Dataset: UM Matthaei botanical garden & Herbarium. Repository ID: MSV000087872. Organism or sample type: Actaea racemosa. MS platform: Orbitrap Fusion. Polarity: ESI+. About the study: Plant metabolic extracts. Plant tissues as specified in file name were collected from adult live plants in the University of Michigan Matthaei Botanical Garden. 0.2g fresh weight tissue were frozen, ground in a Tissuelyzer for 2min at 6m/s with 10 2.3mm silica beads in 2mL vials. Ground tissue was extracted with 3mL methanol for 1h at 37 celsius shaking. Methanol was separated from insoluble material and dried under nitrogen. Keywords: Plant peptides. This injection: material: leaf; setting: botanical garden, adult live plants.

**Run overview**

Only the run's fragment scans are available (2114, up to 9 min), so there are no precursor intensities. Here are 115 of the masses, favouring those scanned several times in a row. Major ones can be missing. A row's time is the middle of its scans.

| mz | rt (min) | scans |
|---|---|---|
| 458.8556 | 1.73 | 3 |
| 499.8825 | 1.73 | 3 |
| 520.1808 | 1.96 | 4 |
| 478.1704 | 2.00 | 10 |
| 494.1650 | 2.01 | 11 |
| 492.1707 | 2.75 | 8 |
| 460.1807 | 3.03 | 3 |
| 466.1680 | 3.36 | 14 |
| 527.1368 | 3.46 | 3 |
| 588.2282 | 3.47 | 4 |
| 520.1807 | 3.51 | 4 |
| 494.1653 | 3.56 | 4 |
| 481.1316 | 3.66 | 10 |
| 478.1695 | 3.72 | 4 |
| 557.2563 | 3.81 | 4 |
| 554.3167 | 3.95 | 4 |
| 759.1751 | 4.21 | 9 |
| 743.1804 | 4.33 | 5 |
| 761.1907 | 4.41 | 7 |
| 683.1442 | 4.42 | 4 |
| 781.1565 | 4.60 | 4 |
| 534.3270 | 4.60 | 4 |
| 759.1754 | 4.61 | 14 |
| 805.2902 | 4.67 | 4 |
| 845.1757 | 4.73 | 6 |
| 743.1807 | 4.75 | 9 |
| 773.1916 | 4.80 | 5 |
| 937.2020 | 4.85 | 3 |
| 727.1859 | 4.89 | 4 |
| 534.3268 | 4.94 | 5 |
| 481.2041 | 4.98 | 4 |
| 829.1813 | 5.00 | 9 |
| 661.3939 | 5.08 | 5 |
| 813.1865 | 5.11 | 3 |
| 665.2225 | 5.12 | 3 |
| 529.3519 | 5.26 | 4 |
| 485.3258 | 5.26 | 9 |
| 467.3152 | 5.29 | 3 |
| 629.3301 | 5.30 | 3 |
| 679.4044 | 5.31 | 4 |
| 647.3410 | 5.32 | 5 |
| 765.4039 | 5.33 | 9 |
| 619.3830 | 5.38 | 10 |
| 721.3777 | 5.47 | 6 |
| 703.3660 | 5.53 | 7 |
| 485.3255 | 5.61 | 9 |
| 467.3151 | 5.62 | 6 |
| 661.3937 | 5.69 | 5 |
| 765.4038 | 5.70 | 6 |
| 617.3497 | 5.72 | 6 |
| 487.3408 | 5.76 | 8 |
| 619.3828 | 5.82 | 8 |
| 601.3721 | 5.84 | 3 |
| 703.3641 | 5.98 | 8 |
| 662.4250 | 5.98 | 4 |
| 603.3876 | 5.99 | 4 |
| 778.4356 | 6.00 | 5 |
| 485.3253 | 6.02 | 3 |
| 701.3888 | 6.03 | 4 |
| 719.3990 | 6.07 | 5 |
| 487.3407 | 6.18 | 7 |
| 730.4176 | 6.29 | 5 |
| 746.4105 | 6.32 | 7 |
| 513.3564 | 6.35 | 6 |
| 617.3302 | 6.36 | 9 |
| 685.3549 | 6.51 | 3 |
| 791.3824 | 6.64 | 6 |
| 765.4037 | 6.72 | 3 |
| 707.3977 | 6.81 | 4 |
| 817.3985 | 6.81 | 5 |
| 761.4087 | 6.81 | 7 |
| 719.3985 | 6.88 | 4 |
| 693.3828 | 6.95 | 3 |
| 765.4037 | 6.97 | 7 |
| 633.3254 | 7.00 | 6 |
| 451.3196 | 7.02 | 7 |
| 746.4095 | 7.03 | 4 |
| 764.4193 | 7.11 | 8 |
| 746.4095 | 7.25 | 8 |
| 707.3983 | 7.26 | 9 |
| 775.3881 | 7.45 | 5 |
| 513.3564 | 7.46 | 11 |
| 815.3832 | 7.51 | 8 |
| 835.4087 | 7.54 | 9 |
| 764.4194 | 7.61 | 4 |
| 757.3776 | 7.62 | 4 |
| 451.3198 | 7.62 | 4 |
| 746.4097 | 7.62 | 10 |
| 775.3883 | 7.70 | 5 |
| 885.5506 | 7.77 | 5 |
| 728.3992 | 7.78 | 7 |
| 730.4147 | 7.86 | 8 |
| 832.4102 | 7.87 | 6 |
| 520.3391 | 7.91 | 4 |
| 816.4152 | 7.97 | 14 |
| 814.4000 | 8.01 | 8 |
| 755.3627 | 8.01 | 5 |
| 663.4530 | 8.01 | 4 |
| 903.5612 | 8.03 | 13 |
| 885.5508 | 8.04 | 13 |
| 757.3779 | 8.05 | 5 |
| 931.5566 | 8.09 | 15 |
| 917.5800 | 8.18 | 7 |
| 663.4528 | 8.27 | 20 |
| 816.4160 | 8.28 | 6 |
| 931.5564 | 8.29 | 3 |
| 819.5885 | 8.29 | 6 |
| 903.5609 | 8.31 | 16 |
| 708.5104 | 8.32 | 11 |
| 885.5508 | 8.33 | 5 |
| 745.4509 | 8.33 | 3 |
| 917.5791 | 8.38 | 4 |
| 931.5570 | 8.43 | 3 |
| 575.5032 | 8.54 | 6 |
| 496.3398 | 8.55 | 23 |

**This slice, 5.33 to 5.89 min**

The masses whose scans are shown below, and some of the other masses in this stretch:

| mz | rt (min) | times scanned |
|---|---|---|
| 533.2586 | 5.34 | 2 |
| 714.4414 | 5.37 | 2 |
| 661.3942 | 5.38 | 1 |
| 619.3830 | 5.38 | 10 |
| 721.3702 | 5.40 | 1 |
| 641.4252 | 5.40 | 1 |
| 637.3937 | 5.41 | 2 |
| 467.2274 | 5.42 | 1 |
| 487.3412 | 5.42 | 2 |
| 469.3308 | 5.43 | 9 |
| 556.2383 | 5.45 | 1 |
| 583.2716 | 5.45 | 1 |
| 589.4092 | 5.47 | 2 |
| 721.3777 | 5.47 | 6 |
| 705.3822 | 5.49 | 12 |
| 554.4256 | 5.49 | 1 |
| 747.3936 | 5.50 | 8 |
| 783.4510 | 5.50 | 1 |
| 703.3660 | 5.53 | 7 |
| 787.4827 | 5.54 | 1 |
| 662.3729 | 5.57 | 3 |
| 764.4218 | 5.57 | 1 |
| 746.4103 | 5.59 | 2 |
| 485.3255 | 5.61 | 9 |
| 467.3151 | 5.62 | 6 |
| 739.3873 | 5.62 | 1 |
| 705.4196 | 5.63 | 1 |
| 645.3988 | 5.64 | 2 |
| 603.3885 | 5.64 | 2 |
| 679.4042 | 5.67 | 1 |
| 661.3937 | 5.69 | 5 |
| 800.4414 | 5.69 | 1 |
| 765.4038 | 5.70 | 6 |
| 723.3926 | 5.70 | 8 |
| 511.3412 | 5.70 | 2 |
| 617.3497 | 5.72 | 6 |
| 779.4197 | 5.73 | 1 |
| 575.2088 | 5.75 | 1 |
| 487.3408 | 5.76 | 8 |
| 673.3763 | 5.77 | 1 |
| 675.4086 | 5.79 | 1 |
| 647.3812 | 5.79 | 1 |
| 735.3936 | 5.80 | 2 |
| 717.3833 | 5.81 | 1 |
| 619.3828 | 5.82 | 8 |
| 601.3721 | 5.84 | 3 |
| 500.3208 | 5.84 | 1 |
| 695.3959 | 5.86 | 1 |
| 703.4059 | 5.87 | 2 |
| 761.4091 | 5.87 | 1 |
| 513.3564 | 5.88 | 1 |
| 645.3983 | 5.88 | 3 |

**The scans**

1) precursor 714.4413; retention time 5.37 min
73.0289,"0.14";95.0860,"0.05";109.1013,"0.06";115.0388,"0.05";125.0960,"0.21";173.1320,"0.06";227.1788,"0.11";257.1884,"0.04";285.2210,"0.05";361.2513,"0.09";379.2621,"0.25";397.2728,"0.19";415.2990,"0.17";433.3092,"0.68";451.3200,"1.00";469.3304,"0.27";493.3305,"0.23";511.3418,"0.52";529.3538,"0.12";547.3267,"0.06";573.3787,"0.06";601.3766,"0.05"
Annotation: Low-mass fragments fit 173.1320 C13H17+, 109.1013 C8H13+, 95.0860 C7H11+, 73.0289 C3H5O2+. No formula scored well. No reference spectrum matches.

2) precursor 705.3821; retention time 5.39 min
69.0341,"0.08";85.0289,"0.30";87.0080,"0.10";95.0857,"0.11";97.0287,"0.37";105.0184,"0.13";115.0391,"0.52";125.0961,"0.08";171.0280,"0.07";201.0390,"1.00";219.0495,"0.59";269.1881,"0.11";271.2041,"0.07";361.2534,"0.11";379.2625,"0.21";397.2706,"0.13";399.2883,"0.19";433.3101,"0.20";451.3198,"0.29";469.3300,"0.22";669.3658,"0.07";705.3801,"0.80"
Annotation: The ion is C36H58NaO12+. This ion alone may not settle the call.
Fragment ions:
- 69.0341: C4H5O+
- 85.0289: C4H5O2+
- 87.0080: C3H3O3+
- 95.0857: C7H11+
- 97.0287: C5H5O2+
- 105.0184: C3H5O4+
- 115.0391: C5H7O3+
- 125.0961: C8H13O+
- 171.0280: C7H7O5+
- 201.0390: C8H9O6+
- 219.0495: C8H11O7+
- 269.1881: C17H26NaO+
- 271.2041: C17H28NaO+
- 361.2534: C26H33O+
- 397.2706: C24H38NaO3+
- 433.3101: C28H42NaO2+
- 705.3801: precursor

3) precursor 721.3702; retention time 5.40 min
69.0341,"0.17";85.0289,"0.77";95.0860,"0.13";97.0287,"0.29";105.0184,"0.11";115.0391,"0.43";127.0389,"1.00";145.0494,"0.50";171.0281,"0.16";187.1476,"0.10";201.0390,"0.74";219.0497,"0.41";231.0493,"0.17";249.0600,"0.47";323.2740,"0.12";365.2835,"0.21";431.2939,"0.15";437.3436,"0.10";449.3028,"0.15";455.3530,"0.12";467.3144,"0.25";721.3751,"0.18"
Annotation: Low-mass fragments fit 115.0391 C5H7O3+, 105.0184 C3H5O4+, 97.0287 C5H5O2+, 95.0860 C7H11+, 85.0289 C4H5O2+, 69.0341 C4H5O+. Ranked ion formulas (unconfirmed): C38H58O11P+ 0.13. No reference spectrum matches.

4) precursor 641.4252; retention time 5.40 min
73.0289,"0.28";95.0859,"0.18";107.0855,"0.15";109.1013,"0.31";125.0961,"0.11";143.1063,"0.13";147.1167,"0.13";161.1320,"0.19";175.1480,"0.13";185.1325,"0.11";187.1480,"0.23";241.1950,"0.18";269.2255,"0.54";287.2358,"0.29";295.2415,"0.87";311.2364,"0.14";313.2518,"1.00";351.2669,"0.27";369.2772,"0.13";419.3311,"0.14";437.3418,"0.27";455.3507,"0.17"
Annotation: Best ion formula, uncertain: C35H61O10+.
Fragment ions:
- 73.0289: C3H5O2+
- 95.0859: C7H11+
- 107.0855: C8H11+
- 109.1013: C8H13+
- 125.0961: C8H13O+
- 143.1063: C8H15O2+
- 147.1167: C11H15+
- 161.1320: C12H17+
- 175.1480: C13H19+
- 185.1325: C14H17+
- 187.1480: C14H19+
- 241.1950: C18H25+
- 269.2255: C20H29+
- 287.2358: C20H31O+
- 295.2415: C22H31+
- 311.2364: C22H31O+
- 313.2518: C22H33O+
- 351.2669: C25H35O+

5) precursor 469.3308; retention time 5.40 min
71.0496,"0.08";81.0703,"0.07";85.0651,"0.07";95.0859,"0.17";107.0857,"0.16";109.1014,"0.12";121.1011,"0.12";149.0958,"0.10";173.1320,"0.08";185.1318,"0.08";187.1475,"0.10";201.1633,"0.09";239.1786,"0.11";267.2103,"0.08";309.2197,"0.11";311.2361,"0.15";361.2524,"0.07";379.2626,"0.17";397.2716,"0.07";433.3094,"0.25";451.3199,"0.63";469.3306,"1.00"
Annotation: The ion is C30H45O4+.
Fragment ions:
- 71.0496: C4H7O+
- 81.0703: C6H9+
- 85.0651: C5H9O+
- 95.0859: C7H11+
- 107.0857: C8H11+
- 109.1014: C8H13+
- 149.0958: C10H13O+
- 173.1320: C13H17+
- 185.1318: C14H17+
- 187.1475: C14H19+
- 201.1633: C15H21+
- 239.1786: C18H23+
- 267.2103: C20H27+
- 311.2361: C22H31O+ (C8H14O3 lost)
- 379.2626: C26H35O2+ (C4H10O2 lost)
- 433.3094: C30H41O2+ (2 H2O lost)
- 451.3199: C30H43O3+ (H2O lost)
- 469.3306: precursor

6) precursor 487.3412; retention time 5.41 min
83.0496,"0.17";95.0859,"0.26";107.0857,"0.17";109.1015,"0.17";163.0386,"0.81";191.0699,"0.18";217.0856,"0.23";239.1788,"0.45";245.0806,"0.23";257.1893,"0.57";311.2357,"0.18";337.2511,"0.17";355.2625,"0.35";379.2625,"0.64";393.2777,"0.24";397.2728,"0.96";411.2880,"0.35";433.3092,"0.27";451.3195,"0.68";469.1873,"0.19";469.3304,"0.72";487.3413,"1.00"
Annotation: The ion is C30H47O5+.
Fragment ions:
- 83.0496: C5H7O+
- 95.0859: C7H11+
- 107.0857: C8H11+
- 109.1015: C8H13+
- 163.0386: C9H7O3+
- 191.0699: C11H11O3+
- 217.0856: C13H13O3+
- 239.1788: C18H23+
- 245.0806: C14H13O4+
- 257.1893: C18H25O+
- 311.2357: C22H31O+ (C8H16O4 lost)
- 355.2625: C24H35O2+ (C6H12O3 lost)
- 393.2777: C27H37O2+
- 397.2728: C26H37O3+ (C4H10O2 lost)
- 411.2880: C27H39O3+ (C3H8O2 lost)
- 433.3092: C30H41O2+ (3 H2O lost)
- 451.3195: C30H43O3+ (2 H2O lost)
- 469.3304: C30H45O4+ (H2O lost)
- 487.3413: precursor

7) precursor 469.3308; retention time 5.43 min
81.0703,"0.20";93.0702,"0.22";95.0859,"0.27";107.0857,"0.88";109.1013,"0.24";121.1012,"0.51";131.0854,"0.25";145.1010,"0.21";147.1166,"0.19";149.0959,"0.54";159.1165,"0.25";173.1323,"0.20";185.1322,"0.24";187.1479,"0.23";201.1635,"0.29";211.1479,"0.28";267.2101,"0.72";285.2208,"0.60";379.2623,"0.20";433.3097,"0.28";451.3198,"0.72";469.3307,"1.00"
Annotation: The ion is C30H45O4+.
Fragment ions:
- 81.0703: C6H9+
- 93.0702: C7H9+
- 95.0859: C7H11+
- 107.0857: C8H11+
- 109.1013: C8H13+
- 131.0854: C10H11+
- 145.1010: C11H13+
- 147.1166: C11H15+
- 149.0959: C10H13O+
- 159.1165: C12H15+
- 173.1323: C13H17+
- 185.1322: C14H17+
- 187.1479: C14H19+
- 201.1635: C15H21+
- 211.1479: C16H19+
- 267.2101: C20H27+
- 285.2208: C20H29O+ (C10H16O3 lost)
- 379.2623: C26H35O2+ (C4H10O2 lost)
- 433.3097: C30H41O2+ (2 H2O lost)
- 451.3198: C30H43O3+ (H2O lost)
- 469.3307: precursor

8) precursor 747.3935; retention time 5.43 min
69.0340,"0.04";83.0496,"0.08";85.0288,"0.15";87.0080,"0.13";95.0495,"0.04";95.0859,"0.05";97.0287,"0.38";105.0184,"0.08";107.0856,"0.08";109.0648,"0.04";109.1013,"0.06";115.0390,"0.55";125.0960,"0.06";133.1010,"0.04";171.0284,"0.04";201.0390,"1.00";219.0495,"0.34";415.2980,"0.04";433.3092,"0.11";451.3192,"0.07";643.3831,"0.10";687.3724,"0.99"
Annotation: Likely formula C40H58O13 ([M+H]+, ion C40H59O13+).
Fragment ions:
- 69.0340: C4H5O+
- 83.0496: C5H7O+
- 85.0288: C4H5O2+
- 87.0080: C3H3O3+
- 95.0859: C7H11+
- 97.0287: C5H5O2+
- 105.0184: C3H5O4+
- 107.0856: C8H11+
- 109.0648: C7H9O+
- 109.1013: C8H13+
- 115.0390: C5H7O3+
- 125.0960: C8H13O+
- 133.1010: C10H13+
- 201.0390: C8H9O6+
- 219.0495: C8H11O7+
- 415.2980: C30H39O+
- 433.3092: C30H41O2+
- 451.3192: C30H43O3+
- 643.3831: C37H55O9+ (C3H4O4 lost)
- 687.3724: C38H55O11+ (C2H4O2 lost)

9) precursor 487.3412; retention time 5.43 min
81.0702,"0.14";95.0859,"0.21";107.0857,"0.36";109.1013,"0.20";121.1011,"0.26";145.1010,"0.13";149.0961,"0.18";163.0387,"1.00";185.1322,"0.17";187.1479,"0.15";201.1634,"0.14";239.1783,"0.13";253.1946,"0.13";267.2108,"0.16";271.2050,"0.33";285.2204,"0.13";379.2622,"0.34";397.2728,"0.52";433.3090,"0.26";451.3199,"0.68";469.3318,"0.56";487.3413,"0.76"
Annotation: The ion is C30H47O5+.
Fragment ions:
- 81.0702: C6H9+
- 95.0859: C7H11+
- 107.0857: C8H11+
- 109.1013: C8H13+
- 145.1010: C11H13+
- 149.0961: C10H13O+
- 163.0387: C9H7O3+
- 185.1322: C14H17+
- 187.1479: C14H19+
- 201.1634: C15H21+
- 253.1946: C19H25+
- 267.2108: C20H27+
- 271.2050: C19H27O+
- 285.2204: C20H29O+
- 397.2728: C26H37O3+ (C4H10O2 lost)
- 433.3090: C30H41O2+ (3 H2O lost)
- 451.3199: C30H43O3+ (2 H2O lost)
- 469.3318: C30H45O4+ (H2O lost)
- 487.3413: precursor

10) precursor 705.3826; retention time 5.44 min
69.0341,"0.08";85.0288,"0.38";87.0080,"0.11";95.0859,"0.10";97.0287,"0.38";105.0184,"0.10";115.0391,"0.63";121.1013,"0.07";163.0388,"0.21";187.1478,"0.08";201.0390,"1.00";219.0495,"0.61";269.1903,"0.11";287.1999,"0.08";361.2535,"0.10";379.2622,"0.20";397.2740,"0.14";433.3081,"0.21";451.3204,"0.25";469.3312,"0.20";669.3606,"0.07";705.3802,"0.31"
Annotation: The ion is C36H58NaO12+. This ion alone may not settle the call.
Fragment ions:
- 69.0341: C4H5O+
- 85.0288: C4H5O2+
- 87.0080: C3H3O3+
- 95.0859: C7H11+
- 97.0287: C5H5O2+
- 105.0184: C3H5O4+
- 115.0391: C5H7O3+
- 163.0388: C9H7O3+
- 187.1478: C14H19+
- 201.0390: C8H9O6+
- 219.0495: C8H11O7+
- 269.1903: C19H25O+
- 361.2535: C26H33O+
- 397.2740: C26H37O3+
- 433.3081: C28H42NaO2+
- 705.3802: precursor

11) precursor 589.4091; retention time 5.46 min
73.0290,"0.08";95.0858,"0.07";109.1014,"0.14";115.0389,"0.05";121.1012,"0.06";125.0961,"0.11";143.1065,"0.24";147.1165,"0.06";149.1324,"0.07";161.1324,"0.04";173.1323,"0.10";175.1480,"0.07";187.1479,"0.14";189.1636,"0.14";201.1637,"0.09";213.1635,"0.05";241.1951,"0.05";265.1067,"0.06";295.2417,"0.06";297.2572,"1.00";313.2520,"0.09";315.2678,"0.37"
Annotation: The ion is C35H57O7+.
Fragment ions:
- 73.0290: C3H5O2+
- 95.0858: C7H11+
- 109.1014: C8H13+
- 115.0389: C5H7O3+
- 125.0961: C8H13O+
- 143.1065: C8H15O2+
- 147.1165: C11H15+
- 149.1324: C11H17+
- 161.1324: C12H17+
- 173.1323: C13H17+
- 175.1480: C13H19+
- 187.1479: C14H19+
- 189.1636: C14H21+
- 201.1637: C15H21+
- 213.1635: C16H21+
- 241.1951: C18H25+
- 265.1067: C14H17O5+
- 295.2417: C22H31+
- 297.2572: C22H33+
- 313.2520: C22H33O+
- 315.2678: C22H35O+

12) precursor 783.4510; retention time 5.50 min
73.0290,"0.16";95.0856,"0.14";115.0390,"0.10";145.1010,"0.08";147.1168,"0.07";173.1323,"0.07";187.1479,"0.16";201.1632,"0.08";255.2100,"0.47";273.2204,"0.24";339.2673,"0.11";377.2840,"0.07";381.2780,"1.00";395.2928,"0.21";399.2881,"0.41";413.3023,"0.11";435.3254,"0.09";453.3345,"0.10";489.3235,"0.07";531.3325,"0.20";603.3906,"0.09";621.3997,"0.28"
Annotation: Best ion formula, uncertain: C41H67O14+.
Fragment ions:
- 73.0290: C3H5O2+
- 95.0856: C7H11+
- 115.0390: C5H7O3+
- 145.1010: C11H13+
- 147.1168: C11H15+
- 173.1323: C13H17+
- 187.1479: C14H19+
- 201.1632: C15H21+
- 255.2100: C19H27+
- 273.2204: C19H29O+
- 339.2673: C24H35O+
- 377.2840: C27H37O+
- 381.2780: C26H37O2+
- 395.2928: C27H39O2+
- 399.2881: C26H39O3+
- 435.3254: C30H43O2+
- 453.3345: C30H45O3+
- 489.3235: C29H45O6+
- 531.3325: C31H47O7+
- 603.3906: C35H55O8+ (C6H12O6 lost)
- 621.3997: C35H57O9+ (C6H10O5 lost)

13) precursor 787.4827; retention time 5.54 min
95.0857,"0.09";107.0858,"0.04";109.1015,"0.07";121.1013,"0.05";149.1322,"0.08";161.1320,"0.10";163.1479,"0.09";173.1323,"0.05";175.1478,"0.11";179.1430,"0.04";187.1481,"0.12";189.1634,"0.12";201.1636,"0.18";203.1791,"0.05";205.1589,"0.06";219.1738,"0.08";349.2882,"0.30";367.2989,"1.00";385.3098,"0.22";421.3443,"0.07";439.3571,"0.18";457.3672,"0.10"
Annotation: Likely formula C41H70O14 ([M+H]+, ion C41H71O14+).
Fragment ions:
- 95.0857: C7H11+
- 107.0858: C8H11+
- 109.1015: C8H13+
- 149.1322: C11H17+
- 161.1320: C12H17+
- 163.1479: C12H19+
- 173.1323: C13H17+
- 175.1478: C13H19+
- 179.1430: C12H19O+
- 187.1481: C14H19+
- 189.1634: C14H21+
- 201.1636: C15H21+
- 203.1791: C15H23+
- 205.1589: C14H21O+
- 219.1738: C15H23O+
- 349.2882: C26H37+
- 367.2989: C26H39O+
- 385.3098: C26H41O2+
- 439.3571: C30H47O2+
- 457.3672: C30H49O3+

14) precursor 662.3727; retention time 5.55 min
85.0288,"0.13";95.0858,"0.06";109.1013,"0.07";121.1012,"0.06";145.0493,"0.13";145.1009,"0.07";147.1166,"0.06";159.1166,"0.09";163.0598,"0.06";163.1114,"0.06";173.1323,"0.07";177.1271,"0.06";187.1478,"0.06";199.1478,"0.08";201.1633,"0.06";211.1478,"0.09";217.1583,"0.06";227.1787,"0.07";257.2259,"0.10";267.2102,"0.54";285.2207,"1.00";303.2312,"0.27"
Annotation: Likely formula C32H52O13 ([M+NH4]+, ion C32H56NO13+).
Fragment ions:
- 85.0288: C4H5O2+
- 95.0858: C7H11+
- 109.1013: C8H13+
- 145.0493: C6H9O4+
- 145.1009: C11H13+
- 147.1166: C11H15+
- 159.1166: C12H15+
- 163.0598: C6H11O5+
- 163.1114: C11H15O+
- 173.1323: C13H17+
- 177.1271: C12H17O+
- 187.1478: C14H19+
- 199.1478: C15H19+
- 201.1633: C15H21+
- 211.1478: C16H19+
- 217.1583: C15H21O+
- 227.1787: C17H23+
- 257.2259: C19H29+
- 267.2102: C20H27+
- 285.2207: C20H29O+
- 303.2312: C20H31O2+

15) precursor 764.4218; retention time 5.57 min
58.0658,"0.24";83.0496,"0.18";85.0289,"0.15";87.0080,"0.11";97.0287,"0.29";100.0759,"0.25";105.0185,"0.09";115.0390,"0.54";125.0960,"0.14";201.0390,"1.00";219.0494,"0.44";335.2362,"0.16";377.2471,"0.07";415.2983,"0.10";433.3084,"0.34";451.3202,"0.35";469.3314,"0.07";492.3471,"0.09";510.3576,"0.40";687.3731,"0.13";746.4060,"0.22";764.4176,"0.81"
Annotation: The ion is C40H62NO13+. This ion alone may not settle the call.
Fragment ions:
- 83.0496: C5H7O+
- 85.0289: C4H5O2+
- 87.0080: C3H3O3+
- 97.0287: C5H5O2+
- 105.0185: C3H5O4+
- 115.0390: C5H7O3+
- 125.0960: C8H13O+
- 201.0390: C8H9O6+
- 219.0494: C8H11O7+
- 335.2362: C24H31O+
- 377.2471: C26H33O2+
- 415.2983: C30H39O+
- 433.3084: C30H41O2+
- 451.3202: C30H43O3+
- 469.3314: C30H45O4+
- 492.3471: C32H46NO3+
- 510.3576: C32H48NO4+
- 687.3731: C38H55O11+ (C2H7NO2 lost)
- 764.4176: precursor

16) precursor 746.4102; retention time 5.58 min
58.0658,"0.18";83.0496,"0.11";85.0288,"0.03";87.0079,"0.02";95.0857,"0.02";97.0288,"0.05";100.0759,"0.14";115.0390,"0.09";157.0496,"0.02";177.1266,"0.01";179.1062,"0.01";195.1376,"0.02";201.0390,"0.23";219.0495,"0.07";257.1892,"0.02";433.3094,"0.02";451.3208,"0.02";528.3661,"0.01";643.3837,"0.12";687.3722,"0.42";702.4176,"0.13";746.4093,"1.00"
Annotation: Best ion formula, uncertain: C40H60NO12+. This ion alone may not settle the call.
Fragment ions:
- 58.0658: C3H8N+
- 83.0496: C5H7O+
- 85.0288: C4H5O2+
- 87.0079: C3H3O3+
- 95.0857: C7H11+
- 97.0288: C5H5O2+
- 100.0759: C5H10NO+
- 115.0390: C5H7O3+
- 157.0496: C7H9O4+
- 201.0390: C8H9O6+
- 219.0495: C8H11O7+
- 433.3094: C30H41O2+
- 451.3208: C30H43O3+
- 643.3837: C37H55O9+ (C3H5NO3 lost)
- 687.3722: C38H55O11+ (C2H5NO lost)
- 746.4093: precursor

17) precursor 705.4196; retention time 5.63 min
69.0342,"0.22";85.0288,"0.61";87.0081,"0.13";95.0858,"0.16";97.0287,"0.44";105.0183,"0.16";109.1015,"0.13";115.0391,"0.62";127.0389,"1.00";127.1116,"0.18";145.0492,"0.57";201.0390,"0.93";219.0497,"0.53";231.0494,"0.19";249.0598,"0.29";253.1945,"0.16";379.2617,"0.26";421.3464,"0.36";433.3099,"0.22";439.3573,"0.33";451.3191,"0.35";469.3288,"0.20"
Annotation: Best ion formula, uncertain: C39H61O11+.
Fragment ions:
- 69.0342: C4H5O+
- 85.0288: C4H5O2+
- 87.0081: C3H3O3+
- 95.0858: C7H11+
- 97.0287: C5H5O2+
- 105.0183: C3H5O4+
- 109.1015: C8H13+
- 115.0391: C5H7O3+
- 127.0389: C6H7O3+
- 127.1116: C8H15O+
- 145.0492: C6H9O4+
- 201.0390: C8H9O6+
- 219.0497: C8H11O7+
- 231.0494: C9H11O7+
- 249.0598: C9H13O8+
- 253.1945: C19H25+
- 379.2617: C26H35O2+
- 421.3464: C30H45O+
- 433.3099: C30H41O2+
- 439.3573: C30H47O2+
- 451.3191: C30H43O3+

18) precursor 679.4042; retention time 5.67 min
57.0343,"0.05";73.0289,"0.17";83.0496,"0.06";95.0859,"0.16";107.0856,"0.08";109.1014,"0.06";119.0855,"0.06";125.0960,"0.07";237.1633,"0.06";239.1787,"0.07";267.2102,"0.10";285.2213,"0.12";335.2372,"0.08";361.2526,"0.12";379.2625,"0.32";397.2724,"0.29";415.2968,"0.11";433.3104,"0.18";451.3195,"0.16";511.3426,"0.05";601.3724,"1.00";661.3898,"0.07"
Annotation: Likely formula C37H58O11 ([M+H]+, ion C37H59O11+).
Fragment ions:
- 57.0343: C3H5O+
- 73.0289: C3H5O2+
- 83.0496: C5H7O+
- 95.0859: C7H11+
- 107.0856: C8H11+
- 109.1014: C8H13+
- 119.0855: C9H11+
- 125.0960: C8H13O+
- 237.1633: C18H21+
- 239.1787: C18H23+
- 267.2102: C20H27+
- 285.2213: C20H29O+
- 335.2372: C24H31O+
- 361.2526: C26H33O+
- 379.2625: C26H35O2+
- 397.2724: C26H37O3+
- 451.3195: C30H43O3+
- 511.3426: C32H47O5+ (C5H12O6 lost)
- 601.3724: C35H53O8+ (C2H6O3 lost)

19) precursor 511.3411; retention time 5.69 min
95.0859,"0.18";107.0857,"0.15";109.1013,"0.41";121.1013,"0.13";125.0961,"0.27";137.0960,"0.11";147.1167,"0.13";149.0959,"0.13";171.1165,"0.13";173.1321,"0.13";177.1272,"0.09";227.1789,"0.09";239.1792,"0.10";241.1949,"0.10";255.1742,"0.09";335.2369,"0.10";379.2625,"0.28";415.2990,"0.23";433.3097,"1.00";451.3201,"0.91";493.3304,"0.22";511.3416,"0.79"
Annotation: The ion is C32H47O5+.
Fragment ions:
- 95.0859: C7H11+
- 107.0857: C8H11+
- 109.1013: C8H13+
- 125.0961: C8H13O+
- 137.0960: C9H13O+
- 147.1167: C11H15+
- 149.0959: C10H13O+
- 171.1165: C13H15+
- 173.1321: C13H17+
- 177.1272: C12H17O+
- 227.1789: C17H23+
- 239.1792: C18H23+
- 241.1949: C18H25+
- 255.1742: C18H23O+
- 335.2369: C24H31O+ (C8H16O4 lost)
- 379.2625: C26H35O2+ (C6H12O3 lost)
- 415.2990: C30H39O+
- 433.3097: C30H41O2+ (C2H6O3 lost)
- 451.3201: C30H43O3+ (C2H4O2 lost)
- 493.3304: C32H45O4+ (H2O lost)
- 511.3416: precursor

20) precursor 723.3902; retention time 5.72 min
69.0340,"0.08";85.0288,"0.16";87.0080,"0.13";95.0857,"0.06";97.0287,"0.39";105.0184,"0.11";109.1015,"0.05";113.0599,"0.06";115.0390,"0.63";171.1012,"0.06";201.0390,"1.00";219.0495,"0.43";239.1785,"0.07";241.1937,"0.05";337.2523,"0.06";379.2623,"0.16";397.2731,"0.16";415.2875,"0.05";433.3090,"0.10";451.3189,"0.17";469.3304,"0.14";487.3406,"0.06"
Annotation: Likely formula C38H58O13 ([M+H]+, ion C38H59O13+).
Fragment ions:
- 69.0340: C4H5O+
- 85.0288: C4H5O2+
- 87.0080: C3H3O3+
- 95.0857: C7H11+
- 97.0287: C5H5O2+
- 105.0184: C3H5O4+
- 109.1015: C8H13+
- 113.0599: C6H9O2+
- 115.0390: C5H7O3+
- 171.1012: C9H15O3+
- 201.0390: C8H9O6+
- 219.0495: C8H11O7+
- 239.1785: C18H23+
- 337.2523: C24H33O+
- 379.2623: C26H35O2+
- 397.2731: C26H37O3+
- 433.3090: C30H41O2+
- 451.3189: C30H43O3+
- 469.3304: C30H45O4+
- 487.3406: C30H47O5+

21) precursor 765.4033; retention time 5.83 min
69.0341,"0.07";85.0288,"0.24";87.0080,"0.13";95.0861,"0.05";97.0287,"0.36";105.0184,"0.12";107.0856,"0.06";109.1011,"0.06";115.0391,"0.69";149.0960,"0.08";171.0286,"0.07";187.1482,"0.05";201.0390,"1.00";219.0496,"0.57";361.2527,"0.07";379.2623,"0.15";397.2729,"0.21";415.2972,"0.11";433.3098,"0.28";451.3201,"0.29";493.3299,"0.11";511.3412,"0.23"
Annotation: Tentatively CC(=O)OC(C1CC(C)C2C(O)(O1)C(O)C1(C)C3=CCC4C(C)(C)C(OC5OCC(O)C(O)C5OC(=O)CC(=O)O)CCC45CC35CCC21C)C(C)(C)O or a related isomer (C40H60O14, [M+H]+).
Possible structures for C40H60O14 [M+H]+ (probability):
- CC(=O)OC(C1CC(C)C2C(O)(O1)C(O)C1(C)C3=CCC4C(C)(C)C(OC5OCC(O)C(O)C5OC(=O)CC(=O)O)CCC45CC35CCC21C)C(C)(C)O 0.12
- something else 0.88
Fragment ions:
- 69.0341: C4H5O+
- 85.0288: C4H5O2+
- 87.0080: C3H3O3+
- 95.0861: C7H11+
- 97.0287: C5H5O2+
- 105.0184: C3H5O4+
- 107.0856: C8H11+
- 109.1011: C8H13+
- 115.0391: C5H7O3+
- 149.0960: C10H13O+
- 171.0286: C7H7O5+
- 187.1482: C14H19+
- 201.0390: C8H9O6+
- 219.0496: C8H11O7+
- 361.2527: C26H33O+
- 379.2623: C26H35O2+
- 397.2729: C26H37O3+
- 433.3098: C30H41O2+
- 451.3201: C30H43O3+
- 493.3299: C32H45O4+
- 511.3412: C32H47O5+

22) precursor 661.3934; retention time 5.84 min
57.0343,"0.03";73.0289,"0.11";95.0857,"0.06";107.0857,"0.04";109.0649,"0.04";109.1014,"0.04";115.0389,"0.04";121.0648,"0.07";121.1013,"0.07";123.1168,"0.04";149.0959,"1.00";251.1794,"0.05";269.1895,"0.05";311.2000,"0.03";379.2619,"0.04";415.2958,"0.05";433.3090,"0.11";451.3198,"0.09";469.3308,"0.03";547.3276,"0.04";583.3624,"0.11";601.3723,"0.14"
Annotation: Comes out with scan 18, and together they fit one molecule, C37H58O11, as [M+H]+ there and [M+H-H2O]+ here. That would make the ion C37H57O10+.
Fragment ions:
- 73.0289: C3H5O2+
- 95.0857: C7H11+
- 107.0857: C8H11+
- 109.0649: C7H9O+
- 109.1014: C8H13+
- 121.0648: C8H9O+
- 123.1168: C9H15+
- 149.0959: C10H13O+
- 251.1794: C19H23+
- 269.1895: C19H25O+
- 379.2619: C26H35O2+
- 433.3090: C30H41O2+
- 451.3198: C30H43O3+
- 547.3276: C31H47O8+ (C6H10O2 lost)
- 583.3624: C35H51O7+ (C2H6O3 lost)
- 601.3723: C35H53O8+ (C2H4O2 lost)

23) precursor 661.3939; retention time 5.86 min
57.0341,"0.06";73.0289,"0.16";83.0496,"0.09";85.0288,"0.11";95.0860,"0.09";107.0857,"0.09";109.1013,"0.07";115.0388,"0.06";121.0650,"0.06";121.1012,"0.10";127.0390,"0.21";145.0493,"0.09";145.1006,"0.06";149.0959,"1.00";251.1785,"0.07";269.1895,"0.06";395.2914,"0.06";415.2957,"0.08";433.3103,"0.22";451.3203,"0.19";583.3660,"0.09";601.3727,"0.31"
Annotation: Comes out with scan 18, and the two masses fit one molecule, C37H58O11, as [M+H]+ there and [M+H-H2O]+ here. The ion is then C37H57O10+.
Fragment ions:
- 57.0341: C3H5O+
- 73.0289: C3H5O2+
- 83.0496: C5H7O+
- 85.0288: C4H5O2+
- 95.0860: C7H11+
- 107.0857: C8H11+
- 109.1013: C8H13+
- 115.0388: C5H7O3+
- 121.0650: C8H9O+
- 127.0390: C6H7O3+
- 145.0493: C6H9O4+
- 145.1006: C11H13+
- 149.0959: C10H13O+
- 251.1785: C19H23+
- 269.1895: C19H25O+
- 433.3103: C30H41O2+
- 451.3203: C30H43O3+
- 583.3660: C35H51O7+ (C2H6O3 lost)
- 601.3727: C35H53O8+ (C2H4O2 lost)

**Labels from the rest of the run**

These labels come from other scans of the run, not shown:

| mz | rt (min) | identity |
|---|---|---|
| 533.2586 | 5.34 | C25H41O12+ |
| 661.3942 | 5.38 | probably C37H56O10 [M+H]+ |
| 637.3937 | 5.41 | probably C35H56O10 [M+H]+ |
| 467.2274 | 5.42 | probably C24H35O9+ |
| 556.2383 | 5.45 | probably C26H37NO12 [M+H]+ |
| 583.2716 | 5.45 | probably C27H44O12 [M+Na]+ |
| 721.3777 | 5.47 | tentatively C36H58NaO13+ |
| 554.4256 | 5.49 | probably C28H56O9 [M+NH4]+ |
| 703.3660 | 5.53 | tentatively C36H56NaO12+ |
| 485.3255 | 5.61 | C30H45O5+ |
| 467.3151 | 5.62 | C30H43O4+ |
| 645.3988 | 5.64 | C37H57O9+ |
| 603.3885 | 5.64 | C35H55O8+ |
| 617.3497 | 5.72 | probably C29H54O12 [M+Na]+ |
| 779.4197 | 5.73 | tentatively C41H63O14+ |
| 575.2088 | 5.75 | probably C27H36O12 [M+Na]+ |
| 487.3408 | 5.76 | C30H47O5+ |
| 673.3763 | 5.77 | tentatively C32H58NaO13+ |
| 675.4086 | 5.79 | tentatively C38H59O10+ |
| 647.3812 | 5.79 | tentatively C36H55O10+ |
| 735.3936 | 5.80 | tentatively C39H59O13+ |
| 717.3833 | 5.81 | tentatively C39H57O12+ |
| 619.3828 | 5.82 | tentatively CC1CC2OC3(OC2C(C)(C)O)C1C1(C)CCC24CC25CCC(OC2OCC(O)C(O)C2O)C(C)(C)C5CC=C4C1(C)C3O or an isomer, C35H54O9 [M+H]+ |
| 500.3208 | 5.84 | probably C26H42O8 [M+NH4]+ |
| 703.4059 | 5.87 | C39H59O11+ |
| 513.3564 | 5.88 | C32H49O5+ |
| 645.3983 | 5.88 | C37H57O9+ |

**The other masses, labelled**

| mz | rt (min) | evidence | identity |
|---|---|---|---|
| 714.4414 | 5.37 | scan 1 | unlabelled |
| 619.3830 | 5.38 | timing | probably [M+H-H2O]+ of the molecule that gives 637.3937 (C35H56O10) |
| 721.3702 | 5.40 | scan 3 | unlabelled |
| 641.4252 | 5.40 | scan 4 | tentatively C35H61O10+ |
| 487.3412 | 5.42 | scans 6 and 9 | C30H47O5+ |
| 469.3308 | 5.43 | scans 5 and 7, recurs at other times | C30H45O4+ (perhaps background, or a peak's tail) |
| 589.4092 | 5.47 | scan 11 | C35H57O7+ |
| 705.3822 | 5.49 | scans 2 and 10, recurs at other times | probably C36H58NaO12+ (perhaps background, or a peak's tail) |
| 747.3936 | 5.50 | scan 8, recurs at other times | probably C40H58O13 [M+H]+ (perhaps background, or a peak's tail) |
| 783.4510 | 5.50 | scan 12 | tentatively C41H67O14+ |
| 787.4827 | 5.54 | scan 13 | probably C41H70O14 [M+H]+ |
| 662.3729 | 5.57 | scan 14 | probably C32H52O13 [M+NH4]+ |
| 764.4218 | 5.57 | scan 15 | probably C40H62NO13+ |
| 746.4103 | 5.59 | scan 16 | tentatively C40H60NO12+ |
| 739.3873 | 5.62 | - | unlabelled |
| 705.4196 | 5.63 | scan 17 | tentatively C39H61O11+ |
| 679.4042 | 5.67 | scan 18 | probably C37H58O11 [M+H]+ |
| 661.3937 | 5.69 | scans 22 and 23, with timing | probably [M+H-H2O]+ of the molecule that gives 679.4042 (C37H58O11) |
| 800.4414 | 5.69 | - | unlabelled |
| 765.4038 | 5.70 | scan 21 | tentatively CC(=O)OC(C1CC(C)C2C(O)(O1)C(O)C1(C)C3=CCC4C(C)(C)C(OC5OCC(O)C(O)C5OC(=O)CC(=O)O)CCC45CC35CCC21C)C(C)(C)O or an isomer, C40H60O14 [M+H]+ |
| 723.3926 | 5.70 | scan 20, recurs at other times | probably C38H58O13 [M+H]+ (perhaps background, or a peak's tail) |
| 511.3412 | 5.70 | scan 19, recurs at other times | C32H47O5+ (perhaps background, or a peak's tail) |
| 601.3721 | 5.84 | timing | probably [M+H-H2O]+ of the molecule that gives 619.3828 (C35H54O9) |
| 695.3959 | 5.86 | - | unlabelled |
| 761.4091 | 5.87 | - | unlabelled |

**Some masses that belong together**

- At 5.41 min, 2 masses probably come from one molecule, C35H56O10: 637.3937 [M+H]+ and 619.3830 [M+H-H2O]+.
- At 5.67 min, 2 masses probably come from one molecule, C37H58O11: 679.4042 [M+H]+ and 661.3937 [M+H-H2O]+.
- At 5.82 min, 2 masses probably come from one molecule, tentatively CC1CC2OC3(OC2C(C)(C)O)C1C1(C)CCC24CC25CCC(OC2OCC(O)C(O)C2O)C(C)(C)C5CC=C4C1(C)C3O or an isomer (C35H54O9): 619.3828 [M+H]+ and 601.3721 [M+H-H2O]+.